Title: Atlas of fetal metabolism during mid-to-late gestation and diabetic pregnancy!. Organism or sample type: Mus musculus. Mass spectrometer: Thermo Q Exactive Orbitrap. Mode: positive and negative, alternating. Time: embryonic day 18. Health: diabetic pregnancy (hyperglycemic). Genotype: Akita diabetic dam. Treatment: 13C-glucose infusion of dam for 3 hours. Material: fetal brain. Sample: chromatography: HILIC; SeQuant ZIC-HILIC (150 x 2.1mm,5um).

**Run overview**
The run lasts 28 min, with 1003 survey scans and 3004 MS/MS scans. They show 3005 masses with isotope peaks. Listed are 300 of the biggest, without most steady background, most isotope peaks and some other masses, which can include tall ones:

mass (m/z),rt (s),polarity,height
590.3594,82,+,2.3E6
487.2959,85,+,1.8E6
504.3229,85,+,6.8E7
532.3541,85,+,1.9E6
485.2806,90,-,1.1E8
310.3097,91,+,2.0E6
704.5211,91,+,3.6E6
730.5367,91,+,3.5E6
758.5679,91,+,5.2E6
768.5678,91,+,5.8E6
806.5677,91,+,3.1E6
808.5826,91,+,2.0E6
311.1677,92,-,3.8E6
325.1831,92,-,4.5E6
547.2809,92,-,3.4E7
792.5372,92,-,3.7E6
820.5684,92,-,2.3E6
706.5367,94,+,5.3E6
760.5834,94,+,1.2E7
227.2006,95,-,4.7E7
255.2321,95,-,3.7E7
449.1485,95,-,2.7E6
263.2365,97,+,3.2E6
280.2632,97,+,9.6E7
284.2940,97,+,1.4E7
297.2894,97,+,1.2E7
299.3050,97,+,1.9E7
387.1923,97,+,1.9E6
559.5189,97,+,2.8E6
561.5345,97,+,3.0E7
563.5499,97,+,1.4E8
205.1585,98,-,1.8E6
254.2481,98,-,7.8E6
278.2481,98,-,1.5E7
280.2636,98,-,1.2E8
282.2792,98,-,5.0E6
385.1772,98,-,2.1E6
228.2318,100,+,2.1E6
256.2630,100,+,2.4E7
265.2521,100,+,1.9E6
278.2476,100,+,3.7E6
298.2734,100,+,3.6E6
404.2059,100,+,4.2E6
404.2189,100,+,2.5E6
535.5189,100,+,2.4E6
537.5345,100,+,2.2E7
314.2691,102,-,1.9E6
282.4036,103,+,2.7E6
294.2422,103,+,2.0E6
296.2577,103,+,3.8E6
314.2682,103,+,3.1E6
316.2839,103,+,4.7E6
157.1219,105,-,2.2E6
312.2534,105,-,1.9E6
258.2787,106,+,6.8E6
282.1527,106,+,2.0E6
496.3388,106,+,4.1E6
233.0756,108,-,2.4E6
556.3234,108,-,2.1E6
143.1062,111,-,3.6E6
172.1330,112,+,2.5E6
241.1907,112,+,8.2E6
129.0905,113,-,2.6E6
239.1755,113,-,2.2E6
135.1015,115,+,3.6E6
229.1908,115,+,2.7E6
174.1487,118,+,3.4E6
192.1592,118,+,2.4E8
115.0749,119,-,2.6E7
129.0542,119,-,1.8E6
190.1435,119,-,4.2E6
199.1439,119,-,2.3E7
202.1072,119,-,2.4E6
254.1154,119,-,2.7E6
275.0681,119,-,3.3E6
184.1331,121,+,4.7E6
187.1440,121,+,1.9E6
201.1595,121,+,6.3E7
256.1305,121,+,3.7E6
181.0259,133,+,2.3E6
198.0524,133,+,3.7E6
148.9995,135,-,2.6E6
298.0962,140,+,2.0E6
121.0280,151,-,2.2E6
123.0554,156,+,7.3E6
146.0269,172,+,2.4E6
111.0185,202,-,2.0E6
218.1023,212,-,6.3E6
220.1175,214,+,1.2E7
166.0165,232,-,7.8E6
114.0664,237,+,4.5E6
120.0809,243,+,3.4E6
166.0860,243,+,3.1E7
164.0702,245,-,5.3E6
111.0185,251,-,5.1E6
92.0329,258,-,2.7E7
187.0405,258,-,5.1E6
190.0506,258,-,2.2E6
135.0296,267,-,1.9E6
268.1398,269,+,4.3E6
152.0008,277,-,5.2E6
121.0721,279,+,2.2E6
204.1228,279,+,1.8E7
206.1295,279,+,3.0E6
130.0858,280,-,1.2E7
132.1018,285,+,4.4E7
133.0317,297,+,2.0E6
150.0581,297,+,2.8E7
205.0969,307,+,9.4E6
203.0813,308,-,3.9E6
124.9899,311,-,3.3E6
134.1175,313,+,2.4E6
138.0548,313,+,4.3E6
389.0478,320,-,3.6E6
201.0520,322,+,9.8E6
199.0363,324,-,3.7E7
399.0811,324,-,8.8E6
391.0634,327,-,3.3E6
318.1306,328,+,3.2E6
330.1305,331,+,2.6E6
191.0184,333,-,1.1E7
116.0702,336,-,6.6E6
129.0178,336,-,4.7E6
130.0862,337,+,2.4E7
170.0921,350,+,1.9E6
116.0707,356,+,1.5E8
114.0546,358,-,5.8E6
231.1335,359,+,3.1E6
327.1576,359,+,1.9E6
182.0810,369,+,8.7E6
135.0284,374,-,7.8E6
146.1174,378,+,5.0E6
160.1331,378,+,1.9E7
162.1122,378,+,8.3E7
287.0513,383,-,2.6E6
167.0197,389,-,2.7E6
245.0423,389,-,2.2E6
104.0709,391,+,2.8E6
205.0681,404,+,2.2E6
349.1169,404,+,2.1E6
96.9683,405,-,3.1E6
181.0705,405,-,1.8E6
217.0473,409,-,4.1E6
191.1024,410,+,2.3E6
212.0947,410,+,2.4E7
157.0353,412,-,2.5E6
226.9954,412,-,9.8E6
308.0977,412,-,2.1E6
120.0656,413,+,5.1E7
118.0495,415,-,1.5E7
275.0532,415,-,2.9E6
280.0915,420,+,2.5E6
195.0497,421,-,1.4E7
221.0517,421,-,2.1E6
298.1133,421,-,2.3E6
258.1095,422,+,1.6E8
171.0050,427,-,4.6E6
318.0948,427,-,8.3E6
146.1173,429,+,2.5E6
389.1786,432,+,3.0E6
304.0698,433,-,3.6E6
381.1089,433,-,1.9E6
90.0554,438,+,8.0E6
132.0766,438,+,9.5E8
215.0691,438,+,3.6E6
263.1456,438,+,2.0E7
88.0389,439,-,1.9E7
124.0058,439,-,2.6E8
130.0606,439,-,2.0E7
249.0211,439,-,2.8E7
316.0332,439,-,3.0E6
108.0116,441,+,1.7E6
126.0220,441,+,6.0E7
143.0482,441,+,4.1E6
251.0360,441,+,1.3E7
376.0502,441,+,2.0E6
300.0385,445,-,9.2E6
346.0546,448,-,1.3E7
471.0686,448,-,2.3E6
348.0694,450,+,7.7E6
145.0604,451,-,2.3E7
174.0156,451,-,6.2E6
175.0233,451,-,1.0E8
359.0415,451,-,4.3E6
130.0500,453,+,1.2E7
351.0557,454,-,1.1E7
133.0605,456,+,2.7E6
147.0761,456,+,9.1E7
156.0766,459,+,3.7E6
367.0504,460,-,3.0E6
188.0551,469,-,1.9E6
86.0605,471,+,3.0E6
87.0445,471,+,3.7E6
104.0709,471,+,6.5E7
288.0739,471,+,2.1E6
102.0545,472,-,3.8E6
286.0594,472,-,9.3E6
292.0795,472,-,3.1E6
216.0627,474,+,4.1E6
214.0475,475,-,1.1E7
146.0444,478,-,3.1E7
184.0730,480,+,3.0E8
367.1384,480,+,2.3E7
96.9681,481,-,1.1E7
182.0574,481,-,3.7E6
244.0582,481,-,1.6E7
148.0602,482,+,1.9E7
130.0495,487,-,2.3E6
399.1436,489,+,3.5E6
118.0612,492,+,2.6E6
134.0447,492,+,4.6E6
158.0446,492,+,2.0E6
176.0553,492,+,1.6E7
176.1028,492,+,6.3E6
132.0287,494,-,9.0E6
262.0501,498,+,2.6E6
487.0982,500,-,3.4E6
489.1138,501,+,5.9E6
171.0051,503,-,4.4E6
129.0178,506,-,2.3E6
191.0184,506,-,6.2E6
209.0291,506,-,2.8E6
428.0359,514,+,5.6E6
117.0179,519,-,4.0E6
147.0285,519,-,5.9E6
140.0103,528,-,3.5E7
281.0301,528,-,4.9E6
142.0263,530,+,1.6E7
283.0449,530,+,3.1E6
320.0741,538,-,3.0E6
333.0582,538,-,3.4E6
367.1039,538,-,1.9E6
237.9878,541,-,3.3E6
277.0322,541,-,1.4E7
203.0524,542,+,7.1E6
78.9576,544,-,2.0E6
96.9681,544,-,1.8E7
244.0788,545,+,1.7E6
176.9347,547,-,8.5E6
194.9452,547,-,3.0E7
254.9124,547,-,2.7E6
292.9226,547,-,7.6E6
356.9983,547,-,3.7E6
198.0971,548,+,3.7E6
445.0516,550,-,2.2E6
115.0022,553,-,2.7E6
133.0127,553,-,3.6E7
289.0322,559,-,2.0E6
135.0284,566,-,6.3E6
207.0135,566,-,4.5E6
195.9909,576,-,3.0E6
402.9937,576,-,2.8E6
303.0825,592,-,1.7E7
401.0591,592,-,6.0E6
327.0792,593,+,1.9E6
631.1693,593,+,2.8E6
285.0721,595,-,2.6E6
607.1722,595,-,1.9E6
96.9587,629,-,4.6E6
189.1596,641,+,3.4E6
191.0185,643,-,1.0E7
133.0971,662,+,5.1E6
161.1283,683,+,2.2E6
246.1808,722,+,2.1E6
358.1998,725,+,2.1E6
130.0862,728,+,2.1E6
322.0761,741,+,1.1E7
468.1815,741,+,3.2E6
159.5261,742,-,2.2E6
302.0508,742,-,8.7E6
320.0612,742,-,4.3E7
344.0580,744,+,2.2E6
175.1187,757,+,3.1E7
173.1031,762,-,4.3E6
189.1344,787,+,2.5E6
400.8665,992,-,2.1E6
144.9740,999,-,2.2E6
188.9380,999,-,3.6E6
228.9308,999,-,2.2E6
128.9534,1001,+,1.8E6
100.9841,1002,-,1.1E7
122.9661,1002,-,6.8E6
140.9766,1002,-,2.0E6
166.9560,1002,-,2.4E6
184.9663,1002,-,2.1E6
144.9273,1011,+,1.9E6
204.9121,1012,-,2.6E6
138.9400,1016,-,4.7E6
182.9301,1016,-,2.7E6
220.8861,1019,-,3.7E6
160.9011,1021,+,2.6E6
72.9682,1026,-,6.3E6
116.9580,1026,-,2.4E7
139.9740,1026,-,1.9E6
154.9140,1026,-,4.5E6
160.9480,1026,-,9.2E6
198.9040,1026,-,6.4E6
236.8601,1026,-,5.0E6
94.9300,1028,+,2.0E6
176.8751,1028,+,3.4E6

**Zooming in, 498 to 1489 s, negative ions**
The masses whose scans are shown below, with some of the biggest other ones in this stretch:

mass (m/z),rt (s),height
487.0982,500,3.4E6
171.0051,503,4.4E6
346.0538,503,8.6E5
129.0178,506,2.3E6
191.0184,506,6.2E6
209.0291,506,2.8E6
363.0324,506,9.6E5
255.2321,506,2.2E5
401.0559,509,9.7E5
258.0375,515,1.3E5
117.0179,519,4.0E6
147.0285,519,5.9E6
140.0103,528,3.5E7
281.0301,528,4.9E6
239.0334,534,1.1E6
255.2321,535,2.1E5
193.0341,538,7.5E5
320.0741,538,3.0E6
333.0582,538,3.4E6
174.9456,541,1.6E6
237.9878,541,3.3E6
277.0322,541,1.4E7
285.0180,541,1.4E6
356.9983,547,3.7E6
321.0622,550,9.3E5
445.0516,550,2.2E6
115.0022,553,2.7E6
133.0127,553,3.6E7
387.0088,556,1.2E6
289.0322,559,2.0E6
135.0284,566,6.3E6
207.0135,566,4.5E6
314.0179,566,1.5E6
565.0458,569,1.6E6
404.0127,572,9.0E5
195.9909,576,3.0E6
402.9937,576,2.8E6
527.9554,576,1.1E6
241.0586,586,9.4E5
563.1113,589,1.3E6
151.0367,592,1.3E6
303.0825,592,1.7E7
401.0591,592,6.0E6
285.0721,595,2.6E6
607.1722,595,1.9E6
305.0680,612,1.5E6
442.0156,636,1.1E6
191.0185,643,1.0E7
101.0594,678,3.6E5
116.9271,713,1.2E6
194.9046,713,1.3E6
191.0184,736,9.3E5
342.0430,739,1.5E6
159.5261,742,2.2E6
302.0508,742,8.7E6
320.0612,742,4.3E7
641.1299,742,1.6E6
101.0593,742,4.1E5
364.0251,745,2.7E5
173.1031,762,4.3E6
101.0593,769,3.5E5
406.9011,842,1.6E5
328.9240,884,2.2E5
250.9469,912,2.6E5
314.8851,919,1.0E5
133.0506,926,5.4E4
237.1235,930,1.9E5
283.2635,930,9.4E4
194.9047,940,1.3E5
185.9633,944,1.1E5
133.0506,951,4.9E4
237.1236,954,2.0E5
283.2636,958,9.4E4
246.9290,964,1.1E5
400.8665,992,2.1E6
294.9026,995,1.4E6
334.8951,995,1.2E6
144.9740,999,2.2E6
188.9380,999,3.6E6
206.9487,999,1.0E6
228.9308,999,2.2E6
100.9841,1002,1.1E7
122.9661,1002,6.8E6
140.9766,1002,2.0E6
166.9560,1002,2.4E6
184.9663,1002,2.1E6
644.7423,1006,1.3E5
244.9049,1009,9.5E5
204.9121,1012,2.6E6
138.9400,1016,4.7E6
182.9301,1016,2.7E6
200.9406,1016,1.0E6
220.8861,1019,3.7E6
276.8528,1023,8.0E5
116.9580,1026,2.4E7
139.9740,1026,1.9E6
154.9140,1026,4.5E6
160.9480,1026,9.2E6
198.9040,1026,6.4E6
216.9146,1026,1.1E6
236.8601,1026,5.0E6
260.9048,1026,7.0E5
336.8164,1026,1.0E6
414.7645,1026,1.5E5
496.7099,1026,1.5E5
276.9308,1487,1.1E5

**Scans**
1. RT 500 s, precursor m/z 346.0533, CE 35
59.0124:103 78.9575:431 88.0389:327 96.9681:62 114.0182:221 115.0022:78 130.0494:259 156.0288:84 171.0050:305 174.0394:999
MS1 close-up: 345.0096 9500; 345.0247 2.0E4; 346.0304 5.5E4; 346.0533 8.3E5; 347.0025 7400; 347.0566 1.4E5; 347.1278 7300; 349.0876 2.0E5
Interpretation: Ion formula C10H13N5O7P-; adduct and structure open. Confidence 0.92. Likely class: Purine nucleotides. A better scan would help confirm this.
Annotated peaks: 174.0394 C4H6N4O4-•

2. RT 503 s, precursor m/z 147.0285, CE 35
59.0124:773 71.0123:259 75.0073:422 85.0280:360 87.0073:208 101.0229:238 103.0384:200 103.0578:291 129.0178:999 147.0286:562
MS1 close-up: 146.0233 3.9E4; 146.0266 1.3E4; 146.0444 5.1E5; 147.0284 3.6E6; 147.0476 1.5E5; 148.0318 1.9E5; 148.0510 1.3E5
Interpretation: Mass differences fit H2O to 129.0178, CO2 to 103.0384, CH2O2 to 101.0229, C2H4O2 to 87.0073.

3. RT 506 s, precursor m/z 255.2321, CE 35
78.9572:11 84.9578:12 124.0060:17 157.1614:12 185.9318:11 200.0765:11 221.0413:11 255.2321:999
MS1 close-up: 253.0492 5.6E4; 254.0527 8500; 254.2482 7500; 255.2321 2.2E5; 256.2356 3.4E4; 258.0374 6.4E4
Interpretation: Best ion formula, uncertain: C16H31O2-.

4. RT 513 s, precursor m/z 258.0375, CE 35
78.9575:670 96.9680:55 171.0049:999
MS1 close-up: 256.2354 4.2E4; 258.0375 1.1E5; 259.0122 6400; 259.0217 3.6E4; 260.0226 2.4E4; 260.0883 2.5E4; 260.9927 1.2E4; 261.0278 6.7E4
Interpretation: Best ion formula, uncertain: C6H13NO8P-. A better scan would help confirm this.

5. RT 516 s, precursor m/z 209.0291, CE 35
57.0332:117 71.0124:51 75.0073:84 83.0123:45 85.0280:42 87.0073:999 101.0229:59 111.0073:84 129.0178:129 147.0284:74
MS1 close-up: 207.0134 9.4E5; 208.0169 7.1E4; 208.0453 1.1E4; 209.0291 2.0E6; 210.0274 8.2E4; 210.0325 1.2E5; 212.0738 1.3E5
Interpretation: Ion formula C6H9O8-; adduct and structure open. Some main peaks are unassigned, so the spectrum may be mixed.

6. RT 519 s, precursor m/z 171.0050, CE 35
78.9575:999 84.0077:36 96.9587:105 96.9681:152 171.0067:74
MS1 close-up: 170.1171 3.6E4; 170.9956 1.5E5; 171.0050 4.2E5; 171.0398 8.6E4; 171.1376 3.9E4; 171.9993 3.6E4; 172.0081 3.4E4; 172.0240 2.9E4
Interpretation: Ion formula C3H8O6P-; adduct and structure open. Some main peaks are unassigned, so the spectrum may be mixed.

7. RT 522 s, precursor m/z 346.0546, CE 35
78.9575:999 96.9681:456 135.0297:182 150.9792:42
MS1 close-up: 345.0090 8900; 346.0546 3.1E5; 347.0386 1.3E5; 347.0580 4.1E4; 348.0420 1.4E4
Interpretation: Best ion formula, uncertain: C9H17NO11P-. This ion alone may not settle the call. Some main peaks are unassigned, so the spectrum may be mixed.

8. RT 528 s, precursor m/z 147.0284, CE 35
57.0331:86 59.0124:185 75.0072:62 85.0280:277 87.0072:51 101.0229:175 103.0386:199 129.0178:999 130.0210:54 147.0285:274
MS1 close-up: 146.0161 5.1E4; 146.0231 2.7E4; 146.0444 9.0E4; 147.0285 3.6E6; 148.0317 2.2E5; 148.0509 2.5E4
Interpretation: Ion formula C5H7O5-; adduct and structure open.

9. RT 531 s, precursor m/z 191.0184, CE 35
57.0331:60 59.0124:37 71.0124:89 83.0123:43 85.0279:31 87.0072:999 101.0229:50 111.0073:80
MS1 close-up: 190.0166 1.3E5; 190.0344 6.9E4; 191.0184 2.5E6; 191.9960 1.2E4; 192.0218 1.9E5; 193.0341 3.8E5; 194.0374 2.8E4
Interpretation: Ion formula C6H7O7-; adduct and structure open. Some main peaks are unassigned, so the spectrum may be mixed.

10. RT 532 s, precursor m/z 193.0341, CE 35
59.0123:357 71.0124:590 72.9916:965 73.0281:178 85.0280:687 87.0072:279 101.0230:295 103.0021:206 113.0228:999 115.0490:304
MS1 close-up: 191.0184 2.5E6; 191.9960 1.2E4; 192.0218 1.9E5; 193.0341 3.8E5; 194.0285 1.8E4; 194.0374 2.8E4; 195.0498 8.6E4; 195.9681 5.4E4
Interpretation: Best ion formula, uncertain: C6H9O7-. A better scan would help confirm this.

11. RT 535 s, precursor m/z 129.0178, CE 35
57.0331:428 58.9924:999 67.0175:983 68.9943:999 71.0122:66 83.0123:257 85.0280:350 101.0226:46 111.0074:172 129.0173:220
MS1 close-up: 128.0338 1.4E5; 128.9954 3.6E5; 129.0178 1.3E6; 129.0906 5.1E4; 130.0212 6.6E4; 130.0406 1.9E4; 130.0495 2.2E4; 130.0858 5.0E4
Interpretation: Mass differences fit H2O to 111.0074, CO2 to 85.0280, CH2O2 to 83.0123.

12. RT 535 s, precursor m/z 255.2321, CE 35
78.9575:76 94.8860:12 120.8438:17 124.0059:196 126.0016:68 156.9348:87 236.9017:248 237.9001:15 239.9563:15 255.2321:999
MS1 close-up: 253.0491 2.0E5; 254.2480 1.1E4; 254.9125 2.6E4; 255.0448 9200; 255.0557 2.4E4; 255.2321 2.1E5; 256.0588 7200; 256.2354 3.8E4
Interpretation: Best ion formula, uncertain: C16H31O2-.

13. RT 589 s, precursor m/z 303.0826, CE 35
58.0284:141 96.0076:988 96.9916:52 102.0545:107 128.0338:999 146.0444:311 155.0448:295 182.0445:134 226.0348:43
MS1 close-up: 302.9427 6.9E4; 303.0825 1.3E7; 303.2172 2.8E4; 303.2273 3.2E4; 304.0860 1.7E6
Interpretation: C11H16N2O8, seen as [M-H]-. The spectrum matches spaglumic acid, CC(=O)NC(CC(=O)O)C(=O)NC(CCC(=O)O)C(=O)O (MSI level 2). A positional isomer or stereoisomer could give the same spectrum.
Annotated peaks: 226.0348 C9H8NO6- (C2H7NO2 lost)

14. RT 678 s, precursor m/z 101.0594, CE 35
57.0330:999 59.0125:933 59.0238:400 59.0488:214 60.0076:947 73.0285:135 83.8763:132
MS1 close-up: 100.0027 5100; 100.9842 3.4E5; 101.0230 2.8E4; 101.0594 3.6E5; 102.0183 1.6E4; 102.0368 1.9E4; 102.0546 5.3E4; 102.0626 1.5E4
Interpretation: Mass differences fit C3H6 to 59.0125. Fragments with one fitting formula: 73.0285 C3H5O2-. The spectrum may be mixed.

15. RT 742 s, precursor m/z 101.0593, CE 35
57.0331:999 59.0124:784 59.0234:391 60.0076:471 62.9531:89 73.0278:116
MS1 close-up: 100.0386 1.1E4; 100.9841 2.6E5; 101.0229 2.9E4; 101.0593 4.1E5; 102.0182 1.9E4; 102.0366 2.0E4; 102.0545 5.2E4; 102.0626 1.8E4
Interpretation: Mass differences fit C2H4 to 73.0278, C3H6 to 59.0124.

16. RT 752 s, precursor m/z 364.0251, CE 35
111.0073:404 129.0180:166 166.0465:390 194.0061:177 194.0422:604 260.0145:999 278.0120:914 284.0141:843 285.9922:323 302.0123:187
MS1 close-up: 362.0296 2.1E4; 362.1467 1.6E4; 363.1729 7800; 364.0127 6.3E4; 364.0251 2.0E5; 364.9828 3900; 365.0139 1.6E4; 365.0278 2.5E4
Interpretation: Tentative formulas, best first: C14H12N3O5P2- 0.15.

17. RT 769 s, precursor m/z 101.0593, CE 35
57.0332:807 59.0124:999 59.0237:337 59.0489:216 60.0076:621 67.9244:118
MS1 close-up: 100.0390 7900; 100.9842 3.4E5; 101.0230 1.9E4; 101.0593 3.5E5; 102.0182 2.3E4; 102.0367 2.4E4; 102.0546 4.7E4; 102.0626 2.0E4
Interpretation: Mass differences fit C3H6 to 59.0124. The spectrum may be mixed.

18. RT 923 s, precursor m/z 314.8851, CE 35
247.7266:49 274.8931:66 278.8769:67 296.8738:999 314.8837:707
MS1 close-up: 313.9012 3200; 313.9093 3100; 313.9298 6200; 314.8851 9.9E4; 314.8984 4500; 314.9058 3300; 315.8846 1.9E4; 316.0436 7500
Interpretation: Likely inorganic or metal-containing ion. A better scan would help confirm this. Confidence 0.78.

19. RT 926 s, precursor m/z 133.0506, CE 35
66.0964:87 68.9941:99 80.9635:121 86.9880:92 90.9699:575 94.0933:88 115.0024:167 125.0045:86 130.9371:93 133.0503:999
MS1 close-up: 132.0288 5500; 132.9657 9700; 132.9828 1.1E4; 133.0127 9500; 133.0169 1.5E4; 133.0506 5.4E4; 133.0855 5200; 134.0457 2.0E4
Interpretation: Best ion formula, uncertain: C5H9O4-. A better scan would help confirm this.

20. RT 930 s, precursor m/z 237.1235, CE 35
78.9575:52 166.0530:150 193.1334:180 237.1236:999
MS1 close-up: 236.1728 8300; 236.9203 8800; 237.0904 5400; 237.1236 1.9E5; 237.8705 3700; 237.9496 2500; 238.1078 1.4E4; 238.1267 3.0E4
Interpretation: Best ion formula, uncertain: C12H17N2O3-. A better scan would help confirm this.

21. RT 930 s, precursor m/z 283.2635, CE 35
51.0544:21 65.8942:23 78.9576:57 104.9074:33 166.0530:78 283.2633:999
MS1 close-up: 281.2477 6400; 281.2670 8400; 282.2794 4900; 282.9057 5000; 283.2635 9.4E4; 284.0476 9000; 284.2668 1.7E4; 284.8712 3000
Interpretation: Ion formula C18H35O2-; adduct and structure open.

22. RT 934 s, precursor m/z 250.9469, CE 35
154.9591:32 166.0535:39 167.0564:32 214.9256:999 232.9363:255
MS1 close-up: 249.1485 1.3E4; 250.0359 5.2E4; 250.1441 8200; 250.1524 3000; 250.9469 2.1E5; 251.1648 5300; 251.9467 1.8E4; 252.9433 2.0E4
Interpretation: Likely inorganic or metal-containing ion. Confidence 0.80.

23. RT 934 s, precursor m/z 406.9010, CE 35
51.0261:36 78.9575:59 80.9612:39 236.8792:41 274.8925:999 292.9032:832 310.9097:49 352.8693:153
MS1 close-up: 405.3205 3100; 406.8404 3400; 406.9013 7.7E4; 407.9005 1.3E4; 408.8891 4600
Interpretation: Likely inorganic or metal-containing ion. Confidence 0.80.

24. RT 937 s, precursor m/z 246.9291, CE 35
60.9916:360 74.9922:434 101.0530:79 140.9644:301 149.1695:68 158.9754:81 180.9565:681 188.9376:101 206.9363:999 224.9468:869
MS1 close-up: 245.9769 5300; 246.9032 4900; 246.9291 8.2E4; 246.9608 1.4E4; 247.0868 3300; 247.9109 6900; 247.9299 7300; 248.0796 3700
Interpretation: Likely inorganic or metal-containing ion. Confidence 0.80.

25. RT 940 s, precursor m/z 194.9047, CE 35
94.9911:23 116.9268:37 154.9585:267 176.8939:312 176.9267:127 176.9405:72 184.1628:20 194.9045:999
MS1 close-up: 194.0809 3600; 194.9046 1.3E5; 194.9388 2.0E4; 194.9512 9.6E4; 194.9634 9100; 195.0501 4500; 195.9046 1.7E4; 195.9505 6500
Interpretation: Likely inorganic or metal-containing ion. Confidence 0.80. The spectrum may be mixed.

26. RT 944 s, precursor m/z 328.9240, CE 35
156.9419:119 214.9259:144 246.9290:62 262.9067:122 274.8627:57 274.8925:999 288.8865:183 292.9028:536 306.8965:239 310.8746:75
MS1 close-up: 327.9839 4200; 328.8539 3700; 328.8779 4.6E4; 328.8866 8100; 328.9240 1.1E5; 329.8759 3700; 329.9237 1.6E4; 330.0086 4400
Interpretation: Likely inorganic or metal-containing ion. Confidence 0.80.

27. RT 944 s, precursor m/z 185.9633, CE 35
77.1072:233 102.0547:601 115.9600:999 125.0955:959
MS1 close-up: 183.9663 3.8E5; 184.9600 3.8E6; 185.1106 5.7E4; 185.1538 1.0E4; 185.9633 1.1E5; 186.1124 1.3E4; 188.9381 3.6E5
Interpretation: Likely inorganic or metal-containing ion. A better scan would help confirm this. Confidence 0.78.

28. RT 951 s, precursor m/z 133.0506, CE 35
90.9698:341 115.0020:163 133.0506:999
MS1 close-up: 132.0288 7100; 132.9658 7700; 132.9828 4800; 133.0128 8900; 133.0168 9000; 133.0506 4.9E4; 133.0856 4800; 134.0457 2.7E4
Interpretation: Ion formula C5H9O4-; adduct and structure open. A better scan would help confirm this.

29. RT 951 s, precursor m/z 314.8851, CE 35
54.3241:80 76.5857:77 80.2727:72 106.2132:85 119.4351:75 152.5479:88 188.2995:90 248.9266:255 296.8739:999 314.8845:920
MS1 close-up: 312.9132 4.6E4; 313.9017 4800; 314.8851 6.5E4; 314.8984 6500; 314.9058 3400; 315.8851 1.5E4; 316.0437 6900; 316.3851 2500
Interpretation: Likely inorganic or metal-containing ion. A better scan would help confirm this. Confidence 0.78.

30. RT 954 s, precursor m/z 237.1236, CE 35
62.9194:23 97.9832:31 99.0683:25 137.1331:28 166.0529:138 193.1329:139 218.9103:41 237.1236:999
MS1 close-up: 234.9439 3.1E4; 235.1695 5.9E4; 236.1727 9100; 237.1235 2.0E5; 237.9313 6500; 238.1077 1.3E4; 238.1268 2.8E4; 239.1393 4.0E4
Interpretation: Best ion formula, uncertain: C12H17N2O3-. A better scan would help confirm this.

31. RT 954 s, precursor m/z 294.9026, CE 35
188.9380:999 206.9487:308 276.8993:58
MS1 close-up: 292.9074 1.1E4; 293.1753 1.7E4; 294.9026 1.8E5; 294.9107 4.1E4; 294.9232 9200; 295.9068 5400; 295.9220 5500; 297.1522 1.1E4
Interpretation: Likely inorganic or metal-containing ion. Confidence 0.80.

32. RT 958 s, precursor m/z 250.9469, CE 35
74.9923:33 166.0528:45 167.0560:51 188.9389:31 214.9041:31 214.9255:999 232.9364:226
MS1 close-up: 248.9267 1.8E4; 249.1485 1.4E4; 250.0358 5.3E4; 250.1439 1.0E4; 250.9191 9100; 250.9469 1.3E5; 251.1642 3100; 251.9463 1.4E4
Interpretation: Likely inorganic or metal-containing ion. Confidence 0.80.

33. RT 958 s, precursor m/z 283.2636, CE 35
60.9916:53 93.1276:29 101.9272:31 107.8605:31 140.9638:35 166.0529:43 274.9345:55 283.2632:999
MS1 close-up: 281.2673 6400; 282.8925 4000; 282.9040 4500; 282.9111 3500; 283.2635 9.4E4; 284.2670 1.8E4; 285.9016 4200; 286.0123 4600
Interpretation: Best ion formula, uncertain: C18H35O2-.

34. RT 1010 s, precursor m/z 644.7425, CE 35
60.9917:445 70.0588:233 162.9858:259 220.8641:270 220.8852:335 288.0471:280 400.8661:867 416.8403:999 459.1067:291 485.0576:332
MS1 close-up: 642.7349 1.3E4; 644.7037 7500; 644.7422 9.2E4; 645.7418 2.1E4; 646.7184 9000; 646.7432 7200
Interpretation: Likely inorganic or metal-containing ion. Confidence 0.65.

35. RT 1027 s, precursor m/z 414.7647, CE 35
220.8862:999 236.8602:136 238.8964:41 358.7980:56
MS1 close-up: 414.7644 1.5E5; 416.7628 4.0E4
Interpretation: Likely inorganic or metal-containing ion. Confidence 0.80.

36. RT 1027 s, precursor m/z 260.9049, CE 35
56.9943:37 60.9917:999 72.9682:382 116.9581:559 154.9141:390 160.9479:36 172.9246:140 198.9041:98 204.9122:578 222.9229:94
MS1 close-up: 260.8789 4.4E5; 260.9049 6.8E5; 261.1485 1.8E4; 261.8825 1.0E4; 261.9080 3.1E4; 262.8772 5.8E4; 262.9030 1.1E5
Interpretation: Likely inorganic or metal-containing ion. Confidence 0.80.

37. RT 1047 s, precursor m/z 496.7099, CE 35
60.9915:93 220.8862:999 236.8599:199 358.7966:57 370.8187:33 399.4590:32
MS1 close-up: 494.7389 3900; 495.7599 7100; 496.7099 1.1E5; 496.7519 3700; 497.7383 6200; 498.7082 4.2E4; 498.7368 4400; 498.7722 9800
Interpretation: Likely inorganic or metal-containing ion. Confidence 0.80.

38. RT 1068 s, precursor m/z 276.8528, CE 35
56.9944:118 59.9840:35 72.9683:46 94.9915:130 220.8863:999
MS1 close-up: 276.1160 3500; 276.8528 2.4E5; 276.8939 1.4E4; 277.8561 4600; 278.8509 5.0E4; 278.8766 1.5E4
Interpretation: Likely inorganic or metal-containing ion. Confidence 0.80.

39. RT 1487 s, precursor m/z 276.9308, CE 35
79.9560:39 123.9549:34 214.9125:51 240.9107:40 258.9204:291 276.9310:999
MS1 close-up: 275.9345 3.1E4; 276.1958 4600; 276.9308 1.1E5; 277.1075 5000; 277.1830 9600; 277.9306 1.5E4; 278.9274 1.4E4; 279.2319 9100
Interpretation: Mass differences fit H2O to 258.9204, 2 H2O to 240.9107.

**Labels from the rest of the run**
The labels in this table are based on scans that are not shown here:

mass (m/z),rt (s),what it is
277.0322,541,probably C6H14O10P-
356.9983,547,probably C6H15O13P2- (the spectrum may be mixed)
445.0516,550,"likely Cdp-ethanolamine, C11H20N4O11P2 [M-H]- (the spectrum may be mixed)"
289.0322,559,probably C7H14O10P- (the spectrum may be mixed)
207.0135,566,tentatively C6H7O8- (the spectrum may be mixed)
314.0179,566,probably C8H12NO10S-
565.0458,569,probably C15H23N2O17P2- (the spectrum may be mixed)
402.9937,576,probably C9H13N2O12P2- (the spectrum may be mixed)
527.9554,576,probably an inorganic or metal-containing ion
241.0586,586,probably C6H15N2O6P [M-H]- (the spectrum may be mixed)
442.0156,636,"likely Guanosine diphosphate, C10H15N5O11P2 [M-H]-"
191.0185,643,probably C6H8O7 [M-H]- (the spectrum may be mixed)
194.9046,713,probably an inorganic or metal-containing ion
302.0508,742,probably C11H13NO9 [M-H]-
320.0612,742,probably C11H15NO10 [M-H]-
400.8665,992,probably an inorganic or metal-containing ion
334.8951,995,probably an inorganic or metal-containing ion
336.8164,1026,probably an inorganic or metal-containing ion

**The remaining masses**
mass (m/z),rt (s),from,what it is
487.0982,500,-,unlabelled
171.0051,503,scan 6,probably C3H8O6P- (the spectrum may be mixed)
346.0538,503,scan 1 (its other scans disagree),probably C10H13N5O7P-
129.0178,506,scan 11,unlabelled
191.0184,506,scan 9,probably C6H7O7- (the spectrum may be mixed)
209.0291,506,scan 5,probably C6H9O8- (the spectrum may be mixed)
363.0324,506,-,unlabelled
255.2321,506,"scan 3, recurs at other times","tentatively C16H31O2- (perhaps background, or a peak's tail)"
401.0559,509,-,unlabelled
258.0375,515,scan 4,tentatively C6H13NO8P-
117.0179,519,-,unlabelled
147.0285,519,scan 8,probably C5H7O5-
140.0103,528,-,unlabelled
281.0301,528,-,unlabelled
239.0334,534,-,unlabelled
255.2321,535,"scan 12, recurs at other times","tentatively C16H31O2- (perhaps background, or a peak's tail)"
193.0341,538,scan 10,tentatively C6H9O7-
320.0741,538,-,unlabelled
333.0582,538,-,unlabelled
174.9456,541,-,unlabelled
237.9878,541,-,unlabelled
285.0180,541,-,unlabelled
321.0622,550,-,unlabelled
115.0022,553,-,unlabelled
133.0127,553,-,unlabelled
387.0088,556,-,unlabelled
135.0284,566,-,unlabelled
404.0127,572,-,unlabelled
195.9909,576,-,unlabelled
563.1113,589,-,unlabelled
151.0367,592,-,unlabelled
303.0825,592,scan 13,"putatively spaglumic acid, C11H16N2O8 [M-H]-"
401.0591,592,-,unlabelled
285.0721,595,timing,probably [M-H-H2O]- of the molecule that gives 303.0825 (putatively spaglumic acid)
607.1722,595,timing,probably [2M-H]- of the molecule that gives 303.0825 (putatively spaglumic acid)
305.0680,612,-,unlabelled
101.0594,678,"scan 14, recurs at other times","unlabelled (perhaps background, or a peak's tail)"
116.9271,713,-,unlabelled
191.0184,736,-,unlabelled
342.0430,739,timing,probably [M+Na-2H]- of the molecule that gives 320.0612 (C11H15NO10)
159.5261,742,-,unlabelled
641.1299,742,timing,probably [2M-H]- of the molecule that gives 320.0612 (C11H15NO10)
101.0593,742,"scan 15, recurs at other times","unlabelled (perhaps background, or a peak's tail)"
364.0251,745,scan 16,unlabelled
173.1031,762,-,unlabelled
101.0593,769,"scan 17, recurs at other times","unlabelled (perhaps background, or a peak's tail)"
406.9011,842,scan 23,probably an inorganic or metal-containing ion
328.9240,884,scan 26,probably an inorganic or metal-containing ion
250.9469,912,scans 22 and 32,probably an inorganic or metal-containing ion
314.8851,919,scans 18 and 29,probably an inorganic or metal-containing ion
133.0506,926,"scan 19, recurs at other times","tentatively C5H9O4- (perhaps background, or a peak's tail)"
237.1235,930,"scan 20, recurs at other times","tentatively C12H17N2O3- (perhaps background, or a peak's tail)"
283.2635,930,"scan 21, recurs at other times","probably C18H35O2- (perhaps background, or a peak's tail)"
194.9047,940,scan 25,probably an inorganic or metal-containing ion
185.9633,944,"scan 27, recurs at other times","probably an inorganic or metal-containing ion (perhaps background, or a peak's tail)"
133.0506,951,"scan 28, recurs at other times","probably C5H9O4- (perhaps background, or a peak's tail)"
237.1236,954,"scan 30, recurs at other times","tentatively C12H17N2O3- (perhaps background, or a peak's tail)"
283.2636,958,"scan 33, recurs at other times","tentatively C18H35O2- (perhaps background, or a peak's tail)"
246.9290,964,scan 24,probably an inorganic or metal-containing ion
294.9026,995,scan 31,probably an inorganic or metal-containing ion
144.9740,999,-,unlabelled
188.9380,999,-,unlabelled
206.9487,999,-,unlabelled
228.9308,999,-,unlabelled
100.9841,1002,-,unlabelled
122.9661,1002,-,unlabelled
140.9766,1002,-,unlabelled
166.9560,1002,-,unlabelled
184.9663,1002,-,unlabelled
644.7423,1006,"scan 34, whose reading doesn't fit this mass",unlabelled
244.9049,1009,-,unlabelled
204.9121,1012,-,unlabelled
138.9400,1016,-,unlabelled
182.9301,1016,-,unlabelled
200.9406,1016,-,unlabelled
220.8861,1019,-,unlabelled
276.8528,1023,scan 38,probably an inorganic or metal-containing ion
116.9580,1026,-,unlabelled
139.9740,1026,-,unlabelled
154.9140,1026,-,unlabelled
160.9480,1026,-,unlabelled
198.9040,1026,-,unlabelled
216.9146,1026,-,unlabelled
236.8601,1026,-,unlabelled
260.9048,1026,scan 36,probably an inorganic or metal-containing ion
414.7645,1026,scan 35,probably an inorganic or metal-containing ion
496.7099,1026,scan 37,probably an inorganic or metal-containing ion
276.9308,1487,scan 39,unlabelled

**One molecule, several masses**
- At 592 s, 3 masses probably come from one molecule, putatively spaglumic acid (C11H16N2O8): 303.0825 [M-H]-, 285.0721 [M-H-H2O]- and 607.1722 [2M-H]-.
- At 742 s, 3 masses probably come from one molecule, C11H15NO10: 320.0612 [M-H]-, 342.0430 [M+Na-2H]- and 641.1299 [2M-H]-.